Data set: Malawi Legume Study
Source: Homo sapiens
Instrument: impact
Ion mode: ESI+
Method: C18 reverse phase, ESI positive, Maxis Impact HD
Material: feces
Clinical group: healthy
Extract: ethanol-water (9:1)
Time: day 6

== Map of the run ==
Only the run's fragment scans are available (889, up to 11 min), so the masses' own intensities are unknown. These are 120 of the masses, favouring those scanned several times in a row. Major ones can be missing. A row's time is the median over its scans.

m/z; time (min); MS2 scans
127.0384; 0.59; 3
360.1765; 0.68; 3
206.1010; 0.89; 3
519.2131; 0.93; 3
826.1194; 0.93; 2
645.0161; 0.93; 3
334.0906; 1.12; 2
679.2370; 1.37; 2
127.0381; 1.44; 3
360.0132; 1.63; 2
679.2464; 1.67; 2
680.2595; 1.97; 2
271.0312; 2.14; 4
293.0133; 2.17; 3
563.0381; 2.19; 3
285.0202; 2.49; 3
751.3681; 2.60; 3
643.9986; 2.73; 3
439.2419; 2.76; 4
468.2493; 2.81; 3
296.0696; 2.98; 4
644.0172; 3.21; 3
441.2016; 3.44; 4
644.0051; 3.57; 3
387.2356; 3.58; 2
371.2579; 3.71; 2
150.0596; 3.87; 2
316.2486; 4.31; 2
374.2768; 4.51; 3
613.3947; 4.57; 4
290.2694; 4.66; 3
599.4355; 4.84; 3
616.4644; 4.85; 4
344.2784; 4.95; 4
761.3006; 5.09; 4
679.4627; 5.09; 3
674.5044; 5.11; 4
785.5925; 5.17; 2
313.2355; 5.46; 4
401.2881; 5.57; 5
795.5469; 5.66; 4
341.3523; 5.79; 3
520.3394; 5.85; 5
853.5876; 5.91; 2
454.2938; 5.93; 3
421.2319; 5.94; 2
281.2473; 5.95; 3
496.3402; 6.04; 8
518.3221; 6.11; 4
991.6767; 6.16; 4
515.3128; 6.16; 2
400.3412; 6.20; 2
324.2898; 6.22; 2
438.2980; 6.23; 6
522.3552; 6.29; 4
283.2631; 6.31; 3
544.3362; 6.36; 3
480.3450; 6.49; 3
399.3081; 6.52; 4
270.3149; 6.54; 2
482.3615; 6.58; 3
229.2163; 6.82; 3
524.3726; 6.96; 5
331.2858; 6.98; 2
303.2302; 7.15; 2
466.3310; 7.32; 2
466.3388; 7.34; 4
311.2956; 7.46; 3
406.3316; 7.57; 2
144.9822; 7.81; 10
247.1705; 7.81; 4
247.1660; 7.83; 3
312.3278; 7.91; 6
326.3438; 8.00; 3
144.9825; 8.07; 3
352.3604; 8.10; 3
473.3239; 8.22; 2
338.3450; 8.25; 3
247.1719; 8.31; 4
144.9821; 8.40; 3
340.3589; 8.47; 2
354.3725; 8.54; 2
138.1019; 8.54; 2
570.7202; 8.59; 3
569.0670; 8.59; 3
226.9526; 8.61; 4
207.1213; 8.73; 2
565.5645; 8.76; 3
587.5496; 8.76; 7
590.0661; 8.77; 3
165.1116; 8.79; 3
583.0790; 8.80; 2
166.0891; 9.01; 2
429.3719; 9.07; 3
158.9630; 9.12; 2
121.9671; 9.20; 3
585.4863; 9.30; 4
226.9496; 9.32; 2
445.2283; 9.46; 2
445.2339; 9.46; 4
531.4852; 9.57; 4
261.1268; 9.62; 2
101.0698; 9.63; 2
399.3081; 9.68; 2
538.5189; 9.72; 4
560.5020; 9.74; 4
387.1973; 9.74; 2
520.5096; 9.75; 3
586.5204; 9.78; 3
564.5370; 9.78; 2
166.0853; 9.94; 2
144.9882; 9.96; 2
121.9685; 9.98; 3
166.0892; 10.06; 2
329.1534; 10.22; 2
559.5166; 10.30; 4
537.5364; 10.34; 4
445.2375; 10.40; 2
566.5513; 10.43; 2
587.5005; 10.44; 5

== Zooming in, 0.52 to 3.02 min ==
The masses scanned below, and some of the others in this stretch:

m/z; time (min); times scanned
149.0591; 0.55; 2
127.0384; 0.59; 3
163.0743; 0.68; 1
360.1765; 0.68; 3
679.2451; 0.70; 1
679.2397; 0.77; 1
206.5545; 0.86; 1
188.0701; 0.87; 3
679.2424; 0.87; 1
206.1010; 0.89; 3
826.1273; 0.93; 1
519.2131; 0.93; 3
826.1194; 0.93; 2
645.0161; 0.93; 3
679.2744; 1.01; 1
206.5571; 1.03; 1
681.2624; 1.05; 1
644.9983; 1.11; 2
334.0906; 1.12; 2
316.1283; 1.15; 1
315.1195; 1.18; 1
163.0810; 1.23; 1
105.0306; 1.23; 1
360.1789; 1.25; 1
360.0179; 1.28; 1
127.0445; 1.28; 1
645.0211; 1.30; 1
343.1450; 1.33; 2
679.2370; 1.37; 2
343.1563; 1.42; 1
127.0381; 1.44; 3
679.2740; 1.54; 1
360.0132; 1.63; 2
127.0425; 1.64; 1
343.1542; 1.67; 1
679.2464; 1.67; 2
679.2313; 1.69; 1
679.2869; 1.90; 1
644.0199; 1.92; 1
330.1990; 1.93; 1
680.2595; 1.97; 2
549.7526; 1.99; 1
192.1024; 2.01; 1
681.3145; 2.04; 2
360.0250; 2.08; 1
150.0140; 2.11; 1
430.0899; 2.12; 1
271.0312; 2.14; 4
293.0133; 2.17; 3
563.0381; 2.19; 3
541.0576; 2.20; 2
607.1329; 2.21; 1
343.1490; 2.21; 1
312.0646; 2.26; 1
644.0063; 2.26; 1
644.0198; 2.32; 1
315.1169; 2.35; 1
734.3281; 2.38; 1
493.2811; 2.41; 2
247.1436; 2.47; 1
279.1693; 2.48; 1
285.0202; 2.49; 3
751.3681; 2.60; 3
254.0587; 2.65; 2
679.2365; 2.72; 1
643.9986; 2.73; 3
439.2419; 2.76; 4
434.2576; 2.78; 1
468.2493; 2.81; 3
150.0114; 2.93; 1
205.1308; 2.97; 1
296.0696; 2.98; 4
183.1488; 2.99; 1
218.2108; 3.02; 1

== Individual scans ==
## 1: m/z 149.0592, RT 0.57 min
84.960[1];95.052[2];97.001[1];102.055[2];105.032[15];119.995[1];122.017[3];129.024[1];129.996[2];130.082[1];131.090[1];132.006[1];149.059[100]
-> Ion C9H9O2+, likely [M+H]+ of C9H8O2; structure open. Confidence 0.71.
Peak formulas, by exact mass:
- 149.059 precursor
- 105.032 C7H5O+ loss of C2H4O
Structure candidates for C9H8O2 [M+H]+, most likely first:
- Vinyl benzoate, C=COC(=O)c1ccccc1 0.32
- none of these 0.68

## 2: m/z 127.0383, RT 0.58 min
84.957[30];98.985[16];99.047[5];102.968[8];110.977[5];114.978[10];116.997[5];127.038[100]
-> Tentative composition C6H7O3+. A better scan would help confirm this.

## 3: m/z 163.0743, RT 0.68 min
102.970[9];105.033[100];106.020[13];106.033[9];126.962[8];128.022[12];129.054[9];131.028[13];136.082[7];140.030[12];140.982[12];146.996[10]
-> Formula candidates: C10H11O2+, score 0.24.

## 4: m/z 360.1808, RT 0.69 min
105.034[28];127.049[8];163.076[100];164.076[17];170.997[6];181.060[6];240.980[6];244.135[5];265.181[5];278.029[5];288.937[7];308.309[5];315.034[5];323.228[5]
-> Tentative composition C20H26NO5+. A better scan would help confirm this. Confidence 0.90.
Peak formulas, by exact mass:
- 244.135 C15H18NO2+
- 163.076 C10H11O2+
- 105.034 C7H5O+

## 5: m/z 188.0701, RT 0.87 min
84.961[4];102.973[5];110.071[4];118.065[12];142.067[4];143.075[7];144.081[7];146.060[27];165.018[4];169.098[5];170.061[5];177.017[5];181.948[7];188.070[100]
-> Composition C11H10NO2+; not identified further.

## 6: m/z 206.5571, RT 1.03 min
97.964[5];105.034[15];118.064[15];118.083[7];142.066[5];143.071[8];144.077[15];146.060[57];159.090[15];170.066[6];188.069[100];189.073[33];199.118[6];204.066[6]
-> Unknown.

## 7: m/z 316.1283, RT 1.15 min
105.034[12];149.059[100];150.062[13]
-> Tentatively Diethylene glycol dibenzoate, O=C(OCCOCCOC(=O)c1ccccc1)c1ccccc1 (C18H18O5, [M+H]+). The selected precursor is its M+1 isotope peak. Confidence 0.57.

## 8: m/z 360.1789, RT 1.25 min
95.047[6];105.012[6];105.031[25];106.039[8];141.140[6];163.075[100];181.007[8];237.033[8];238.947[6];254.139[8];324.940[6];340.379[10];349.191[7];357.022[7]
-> Tentatively Di(propylene glycol) dibenzoate, CC(COCC(C)OC(=O)c1ccccc1)OC(=O)c1ccccc1 (C20H22O5, [M+NH4]+). Confidence 0.55. Class: Benzene and substituted derivatives. A better scan would help confirm this.
Peak formulas, by exact mass:
- 254.139 C13H20NO4+
- 163.075 C10H11O2+
Structure candidates for C20H22O5 [M+NH4]+, most likely first:
- Di(propylene glycol) dibenzoate, CC(COCC(C)OC(=O)c1ccccc1)OC(=O)c1ccccc1 0.55
- 2-(2-benzoyloxypropoxy)propyl benzoate, CC(COC(=O)c1ccccc1)OCC(C)OC(=O)c1ccccc1 0.09
- 2-(1-benzoyloxypropan-2-yloxy)propyl benzoate, CC(COC(=O)c1ccccc1)OC(C)COC(=O)c1ccccc1 0.04
- 3-(3-benzoyloxypropoxy)propyl benzoate, O=C(OCCCOCCCOC(=O)c1ccccc1)c1ccccc1 0.03
- none of these 0.29

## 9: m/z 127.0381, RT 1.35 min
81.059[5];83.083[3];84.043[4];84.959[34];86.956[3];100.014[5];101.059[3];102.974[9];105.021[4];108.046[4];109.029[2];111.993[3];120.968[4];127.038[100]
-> Tentative composition C6H7O3+. A better scan would help confirm this.

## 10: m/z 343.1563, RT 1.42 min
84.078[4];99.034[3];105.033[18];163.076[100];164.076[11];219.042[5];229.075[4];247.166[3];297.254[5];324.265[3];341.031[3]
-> Tentatively Di(propylene glycol) dibenzoate, CC(COCC(C)OC(=O)c1ccccc1)OC(=O)c1ccccc1 (C20H22O5, [M+H]+). A better scan would help confirm this. Confidence 0.63.
Peak formulas, by exact mass:
- 163.076 C10H11O2+
- 105.033 C7H5O+
Structure candidates for C20H22O5 [M+H]+, most likely first:
- Di(propylene glycol) dibenzoate, CC(COCC(C)OC(=O)c1ccccc1)OC(=O)c1ccccc1 0.63
- 2-(2-benzoyloxypropoxy)propyl benzoate, CC(COC(=O)c1ccccc1)OCC(C)OC(=O)c1ccccc1 0.04
- 3-(3-benzoyloxypropoxy)propyl benzoate, O=C(OCCCOCCCOC(=O)c1ccccc1)c1ccccc1 0.03
- none of these 0.30

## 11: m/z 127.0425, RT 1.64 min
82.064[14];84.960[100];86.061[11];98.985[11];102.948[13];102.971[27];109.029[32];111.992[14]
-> Unknown.

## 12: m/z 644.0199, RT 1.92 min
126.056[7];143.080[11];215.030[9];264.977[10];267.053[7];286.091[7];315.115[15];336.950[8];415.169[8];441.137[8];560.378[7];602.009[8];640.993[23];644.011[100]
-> Precursor loses C2H2O to 602.009. Low-mass fragments fit 126.056 C6H8NO2+.

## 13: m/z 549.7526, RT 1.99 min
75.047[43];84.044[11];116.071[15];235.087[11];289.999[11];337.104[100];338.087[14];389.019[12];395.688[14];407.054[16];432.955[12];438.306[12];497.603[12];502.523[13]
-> Low-mass fragments fit 116.071 C5H10NO2+, 84.044 C4H6NO+.

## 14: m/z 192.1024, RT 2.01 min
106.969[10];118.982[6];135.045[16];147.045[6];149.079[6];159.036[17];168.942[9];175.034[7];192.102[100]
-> Tentative composition C11H14NO2+.

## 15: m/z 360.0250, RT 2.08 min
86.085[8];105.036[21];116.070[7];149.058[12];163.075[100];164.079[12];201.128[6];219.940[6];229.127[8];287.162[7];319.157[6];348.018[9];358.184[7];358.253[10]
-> Low-mass fragments fit 116.070 C5H10NO2+.

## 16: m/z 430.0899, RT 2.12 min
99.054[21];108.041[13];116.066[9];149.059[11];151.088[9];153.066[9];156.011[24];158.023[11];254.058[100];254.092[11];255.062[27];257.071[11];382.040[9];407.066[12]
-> Tentatively Cc1cc(N(C2OC(C(=O)O)C(O)C(O)C2O)S(=O)(=O)c2ccc(N)cc2)no1 (C16H19N3O9S, [M+H]+). A better scan would help confirm this. Confidence 0.62.
Peak formulas, by exact mass:
- 254.092 C14H12N3O2+
- 254.058 C10H12N3O3S+
- 156.011 C6H6NO2S+
- 153.066 C7H9N2O2+
- 151.088 C8H11N2O+
- 149.059 C9H9O2+
Structure candidates for C16H19N3O9S [M+H]+, most likely first:
- Cc1cc(N(C2OC(C(=O)O)C(O)C(O)C2O)S(=O)(=O)c2ccc(N)cc2)no1 0.62
- Cc1cc(N(C(=O)C2OC(O)C(O)C(O)C2O)S(=O)(=O)c2ccc(N)cc2)no1 0.03
- none of these 0.35

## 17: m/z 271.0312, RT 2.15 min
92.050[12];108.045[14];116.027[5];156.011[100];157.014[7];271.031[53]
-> C9H10N4O2S2, seen as [M+H]+. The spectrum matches sulfamethizole, Cc1nnc(NS(=O)(=O)c2ccc(N)cc2)s1 (MSI level 2). (Benzenoids / Benzene and substituted derivatives).
Peak formulas, by exact mass:
- 271.031 precursor
- 156.011 C6H6NO2S+ from *S(=O)(=O)c1ccc(N)cc1
- 116.027 C3H6N3S+
- 108.045 C6H6NO+
- 92.050 C6H6N+ from *c1ccc(N)cc1

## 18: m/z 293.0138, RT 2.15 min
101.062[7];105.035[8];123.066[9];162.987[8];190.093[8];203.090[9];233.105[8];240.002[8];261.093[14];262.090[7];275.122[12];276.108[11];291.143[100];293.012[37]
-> Comes out with scan 17, and together they fit one molecule, C9H10N4O2S2, as [M+H]+ there and [M+Na]+ here. The ion is then C9H10N4NaO2S2+.

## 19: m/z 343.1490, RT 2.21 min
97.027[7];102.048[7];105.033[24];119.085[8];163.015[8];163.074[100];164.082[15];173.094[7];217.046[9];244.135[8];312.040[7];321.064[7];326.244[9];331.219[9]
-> Not annotated.

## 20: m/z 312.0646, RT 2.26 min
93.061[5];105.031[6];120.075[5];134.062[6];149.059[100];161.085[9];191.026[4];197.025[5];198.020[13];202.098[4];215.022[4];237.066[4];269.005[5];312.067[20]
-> Tentatively N4-acetyl-5-hydroxysulfamethoxazole*, CC(=O)Nc1ccc(S(=O)(=O)Nc2cc(CO)on2)cc1 (C12H13N3O5S, [M+H]+). Confidence 0.59. Class: Benzene and substituted derivatives. A better scan would help confirm this.
Peak formulas, by exact mass:
- 312.067 precursor
- 202.098 C11H12N3O+
- 149.059 C9H9O2+
Structure candidates for C12H13N3O5S [M+H]+, most likely first:
- N4-acetyl-5-hydroxysulfamethoxazole*, CC(=O)Nc1ccc(S(=O)(=O)Nc2cc(CO)on2)cc1 0.59
- COc1cc(NS(=O)(=O)c2ccc(NC(C)=O)cc2)no1 (in silico) 0.03
- none of these 0.38

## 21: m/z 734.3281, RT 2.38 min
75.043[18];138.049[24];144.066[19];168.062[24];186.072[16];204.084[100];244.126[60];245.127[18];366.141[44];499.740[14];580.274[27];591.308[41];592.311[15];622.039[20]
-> Low-mass fragments fit 144.066 C6H10NO3+, 75.043 C3H7O2+.

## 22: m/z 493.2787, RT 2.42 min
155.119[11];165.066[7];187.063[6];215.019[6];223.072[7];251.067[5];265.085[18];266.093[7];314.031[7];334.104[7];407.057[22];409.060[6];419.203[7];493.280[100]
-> Tentative composition C28H37N4O4+. A better scan would help confirm this.

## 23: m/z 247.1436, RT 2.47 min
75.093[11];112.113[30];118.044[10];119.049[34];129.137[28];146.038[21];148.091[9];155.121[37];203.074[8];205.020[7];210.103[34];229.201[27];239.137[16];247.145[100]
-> Tentative composition C14H19N2O2+. A better scan would help confirm this. Much of the strong signal is not assigned to this ion.

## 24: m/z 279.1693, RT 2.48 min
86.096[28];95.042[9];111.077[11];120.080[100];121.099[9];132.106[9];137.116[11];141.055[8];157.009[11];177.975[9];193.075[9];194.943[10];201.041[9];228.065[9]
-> Ion C15H23N2O3+, likely [M+H]+ of C15H22N2O3; structure open. Confidence 0.82. Class: Carboxylic acids and derivatives.
Peak formulas, by exact mass:
- 141.055 C7H9O3+
- 120.080 C8H10N+
- 86.096 C5H12N+

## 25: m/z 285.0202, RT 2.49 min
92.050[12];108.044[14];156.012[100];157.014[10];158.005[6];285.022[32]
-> Likely Sulfachloropyridazine, Nc1ccc(S(=O)(=O)Nc2ccc(Cl)nn2)cc1 (C10H9ClN4O2S, [M+H]+). Confidence 0.89. Class: Benzene and substituted derivatives.
Peak formulas, by exact mass:
- 285.022 precursor
- 156.012 C6H6NO2S+ from *S(=O)(=O)c1ccc(N)cc1
- 108.044 C6H6NO+
- 92.050 C6H6N+ from *c1ccc(N)cc1
Structure candidates for C10H9ClN4O2S [M+H]+, most likely first:
- Sulfachloropyridazine, Nc1ccc(S(=O)(=O)Nc2ccc(Cl)nn2)cc1 0.89
- Sulfaclozine, Nc1ccc(S(=O)(=O)Nc2cncc(Cl)n2)cc1 0.04
- none of these 0.07

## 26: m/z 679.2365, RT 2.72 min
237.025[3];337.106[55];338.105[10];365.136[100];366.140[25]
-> Formula candidates: C34H40NaO13+, score 0.13.

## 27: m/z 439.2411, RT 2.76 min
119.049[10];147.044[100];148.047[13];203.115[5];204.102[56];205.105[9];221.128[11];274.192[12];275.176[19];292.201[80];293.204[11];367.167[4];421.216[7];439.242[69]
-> [M+H]+ of C25H31N3O4; a weak lead is Dicoumaroyl Spermidine, O=C(C=Cc1ccc(O)cc1)NCCCCNCCCNC(=O)C=Cc1ccc(O)cc1 or something close to it. The selected precursor is its M+1 isotope peak. Confidence 0.65.

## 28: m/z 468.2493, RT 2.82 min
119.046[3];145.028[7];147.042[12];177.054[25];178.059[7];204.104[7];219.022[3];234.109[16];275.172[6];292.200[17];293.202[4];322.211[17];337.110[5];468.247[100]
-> [M+H]+ of C26H33N3O5; a weak lead is COc1cc(C=CC(=O)NCCCCNCCCNC(=O)C=Cc2ccc(O)cc2)ccc1O or something close to it. Confidence 0.51.
Peak formulas, by exact mass:
- 468.247 precursor
- 322.211 C17H28N3O3+
- 234.109 C8H16N3O5+
- 177.054 C10H9O3+
- 145.028 C9H5O2+
- 119.046 C3H7N2O3+
Structure candidates for C26H33N3O5 [M+H]+, most likely first:
- COc1cc(C=CC(=O)NCCCCNCCCNC(=O)C=Cc2ccc(O)cc2)ccc1O 0.20
- COc1cc(C=CC(=O)NCCCNCCCCNC(=O)C=Cc2ccc(O)cc2)ccc1O 0.16
- COc1cc(C=CC(=O)NCCCN(CCCCN)C(=O)C=Cc2ccc(O)cc2)ccc1O 0.11
- COc1cc(C=CC(=O)N(CCCCN)CCCNC(=O)C=Cc2ccc(O)cc2)ccc1O 0.09
- COc1cc(C=CC(=O)N(CCCN)CCCCNC(=O)C=Cc2ccc(O)cc2)ccc1O 0.08
- none of these 0.36

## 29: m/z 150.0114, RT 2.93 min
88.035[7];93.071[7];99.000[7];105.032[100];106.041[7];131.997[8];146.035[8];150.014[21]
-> Formula candidates: C6H4N3S+, score 0.14.

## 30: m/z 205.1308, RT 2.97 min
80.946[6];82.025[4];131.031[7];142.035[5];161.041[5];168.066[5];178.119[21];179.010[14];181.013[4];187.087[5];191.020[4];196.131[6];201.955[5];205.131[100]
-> Composition C10H18N2NaO+; not identified further. A better scan would help confirm this.

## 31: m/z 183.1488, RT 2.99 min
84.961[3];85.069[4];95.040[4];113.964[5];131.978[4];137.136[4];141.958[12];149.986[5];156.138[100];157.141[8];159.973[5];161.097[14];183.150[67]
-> Ion C10H19N2O+, likely [M+H]+ of C10H18N2O; structure open. A better scan would help confirm this. Confidence 0.81.
Peak formulas, by exact mass:
- 183.150 precursor
- 156.138 C9H18NO+ loss of HCN

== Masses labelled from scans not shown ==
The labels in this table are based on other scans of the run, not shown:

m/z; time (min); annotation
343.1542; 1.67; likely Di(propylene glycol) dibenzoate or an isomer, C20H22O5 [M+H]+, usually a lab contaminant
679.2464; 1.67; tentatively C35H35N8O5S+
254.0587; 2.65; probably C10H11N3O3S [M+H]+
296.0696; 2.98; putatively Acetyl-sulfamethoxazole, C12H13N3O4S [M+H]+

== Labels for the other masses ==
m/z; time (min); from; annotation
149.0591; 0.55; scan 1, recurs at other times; probably C9H8O2 [M+H]+ (perhaps background, or a peak's tail)
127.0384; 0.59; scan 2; tentatively C6H7O3+
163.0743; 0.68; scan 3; unlabelled
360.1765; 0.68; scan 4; tentatively C20H26NO5+
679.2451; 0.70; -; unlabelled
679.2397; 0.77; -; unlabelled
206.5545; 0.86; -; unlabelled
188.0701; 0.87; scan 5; probably C11H10NO2+
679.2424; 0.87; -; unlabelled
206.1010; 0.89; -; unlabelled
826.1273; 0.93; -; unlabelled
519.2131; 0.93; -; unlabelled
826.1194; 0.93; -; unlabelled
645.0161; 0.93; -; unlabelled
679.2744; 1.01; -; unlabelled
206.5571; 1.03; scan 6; unlabelled
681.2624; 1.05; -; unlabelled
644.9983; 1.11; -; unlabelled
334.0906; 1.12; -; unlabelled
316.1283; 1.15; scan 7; perhaps an isotope peak of C18H19O5+
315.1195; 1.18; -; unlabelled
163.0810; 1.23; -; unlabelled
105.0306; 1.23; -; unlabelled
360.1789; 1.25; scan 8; tentatively Di(propylene glycol) dibenzoate, C20H22O5 [M+NH4]+, usually a lab contaminant
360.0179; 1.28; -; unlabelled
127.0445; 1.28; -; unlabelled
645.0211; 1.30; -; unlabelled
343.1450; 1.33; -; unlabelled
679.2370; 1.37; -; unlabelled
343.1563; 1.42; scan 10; tentatively Di(propylene glycol) dibenzoate, C20H22O5 [M+H]+, usually a lab contaminant
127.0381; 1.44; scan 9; tentatively C6H7O3+
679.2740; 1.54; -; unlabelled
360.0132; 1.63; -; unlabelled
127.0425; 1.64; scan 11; unlabelled
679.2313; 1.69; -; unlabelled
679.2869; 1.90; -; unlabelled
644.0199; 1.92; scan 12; unlabelled
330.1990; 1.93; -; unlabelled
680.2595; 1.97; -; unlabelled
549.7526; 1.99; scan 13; unlabelled
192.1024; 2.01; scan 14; tentatively C11H14NO2+
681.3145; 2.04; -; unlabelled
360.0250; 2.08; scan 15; unlabelled
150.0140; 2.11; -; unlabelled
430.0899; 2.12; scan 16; tentatively Cc1cc(N(C2OC(C(=O)O)C(O)C(O)C2O)S(=O)(=O)c2ccc(N)cc2)no1, C16H19N3O9S [M+H]+
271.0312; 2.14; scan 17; putatively sulfamethizole, C9H10N4O2S2 [M+H]+, often an added standard
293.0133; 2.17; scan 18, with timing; probably [M+Na]+ of the molecule that gives 271.0312 (putatively sulfamethizole), often an added standard
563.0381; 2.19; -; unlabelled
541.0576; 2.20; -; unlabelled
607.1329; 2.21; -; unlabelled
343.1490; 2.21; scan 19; unlabelled
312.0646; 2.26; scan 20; probably C12H13N3O5S [M+H]+
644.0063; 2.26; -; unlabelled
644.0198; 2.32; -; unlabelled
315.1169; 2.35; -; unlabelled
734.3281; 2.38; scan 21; unlabelled
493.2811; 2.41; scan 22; tentatively C28H37N4O4+
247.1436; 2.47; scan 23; tentatively C14H19N2O2+ (the spectrum may be mixed)
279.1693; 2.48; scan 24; probably C15H22N2O3 [M+H]+
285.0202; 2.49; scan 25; likely Sulfachloropyridazine, C10H9ClN4O2S [M+H]+, often an added standard
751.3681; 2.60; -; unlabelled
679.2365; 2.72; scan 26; unlabelled
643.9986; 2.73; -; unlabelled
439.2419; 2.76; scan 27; perhaps an isotope peak of C25H32N3O4+
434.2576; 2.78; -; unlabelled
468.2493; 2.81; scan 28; tentatively COc1cc(C=CC(=O)NCCCCNCCCNC(=O)C=Cc2ccc(O)cc2)ccc1O or an isomer, C26H33N3O5 [M+H]+
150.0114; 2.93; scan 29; unlabelled
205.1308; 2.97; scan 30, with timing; probably [M+Na]+ of the molecule that gives 183.1488 (C10H18N2O)
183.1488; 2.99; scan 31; probably C10H18N2O [M+H]+
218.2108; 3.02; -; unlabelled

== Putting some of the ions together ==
- At 2.14 min, 2 masses probably come from one molecule, putatively sulfamethizole (C9H10N4O2S2), often an added standard: 271.0312 [M+H]+ and 293.0133 [M+Na]+.
- At 2.99 min, 2 masses probably come from one molecule, C10H18N2O: 183.1488 [M+H]+ and 205.1308 [M+Na]+.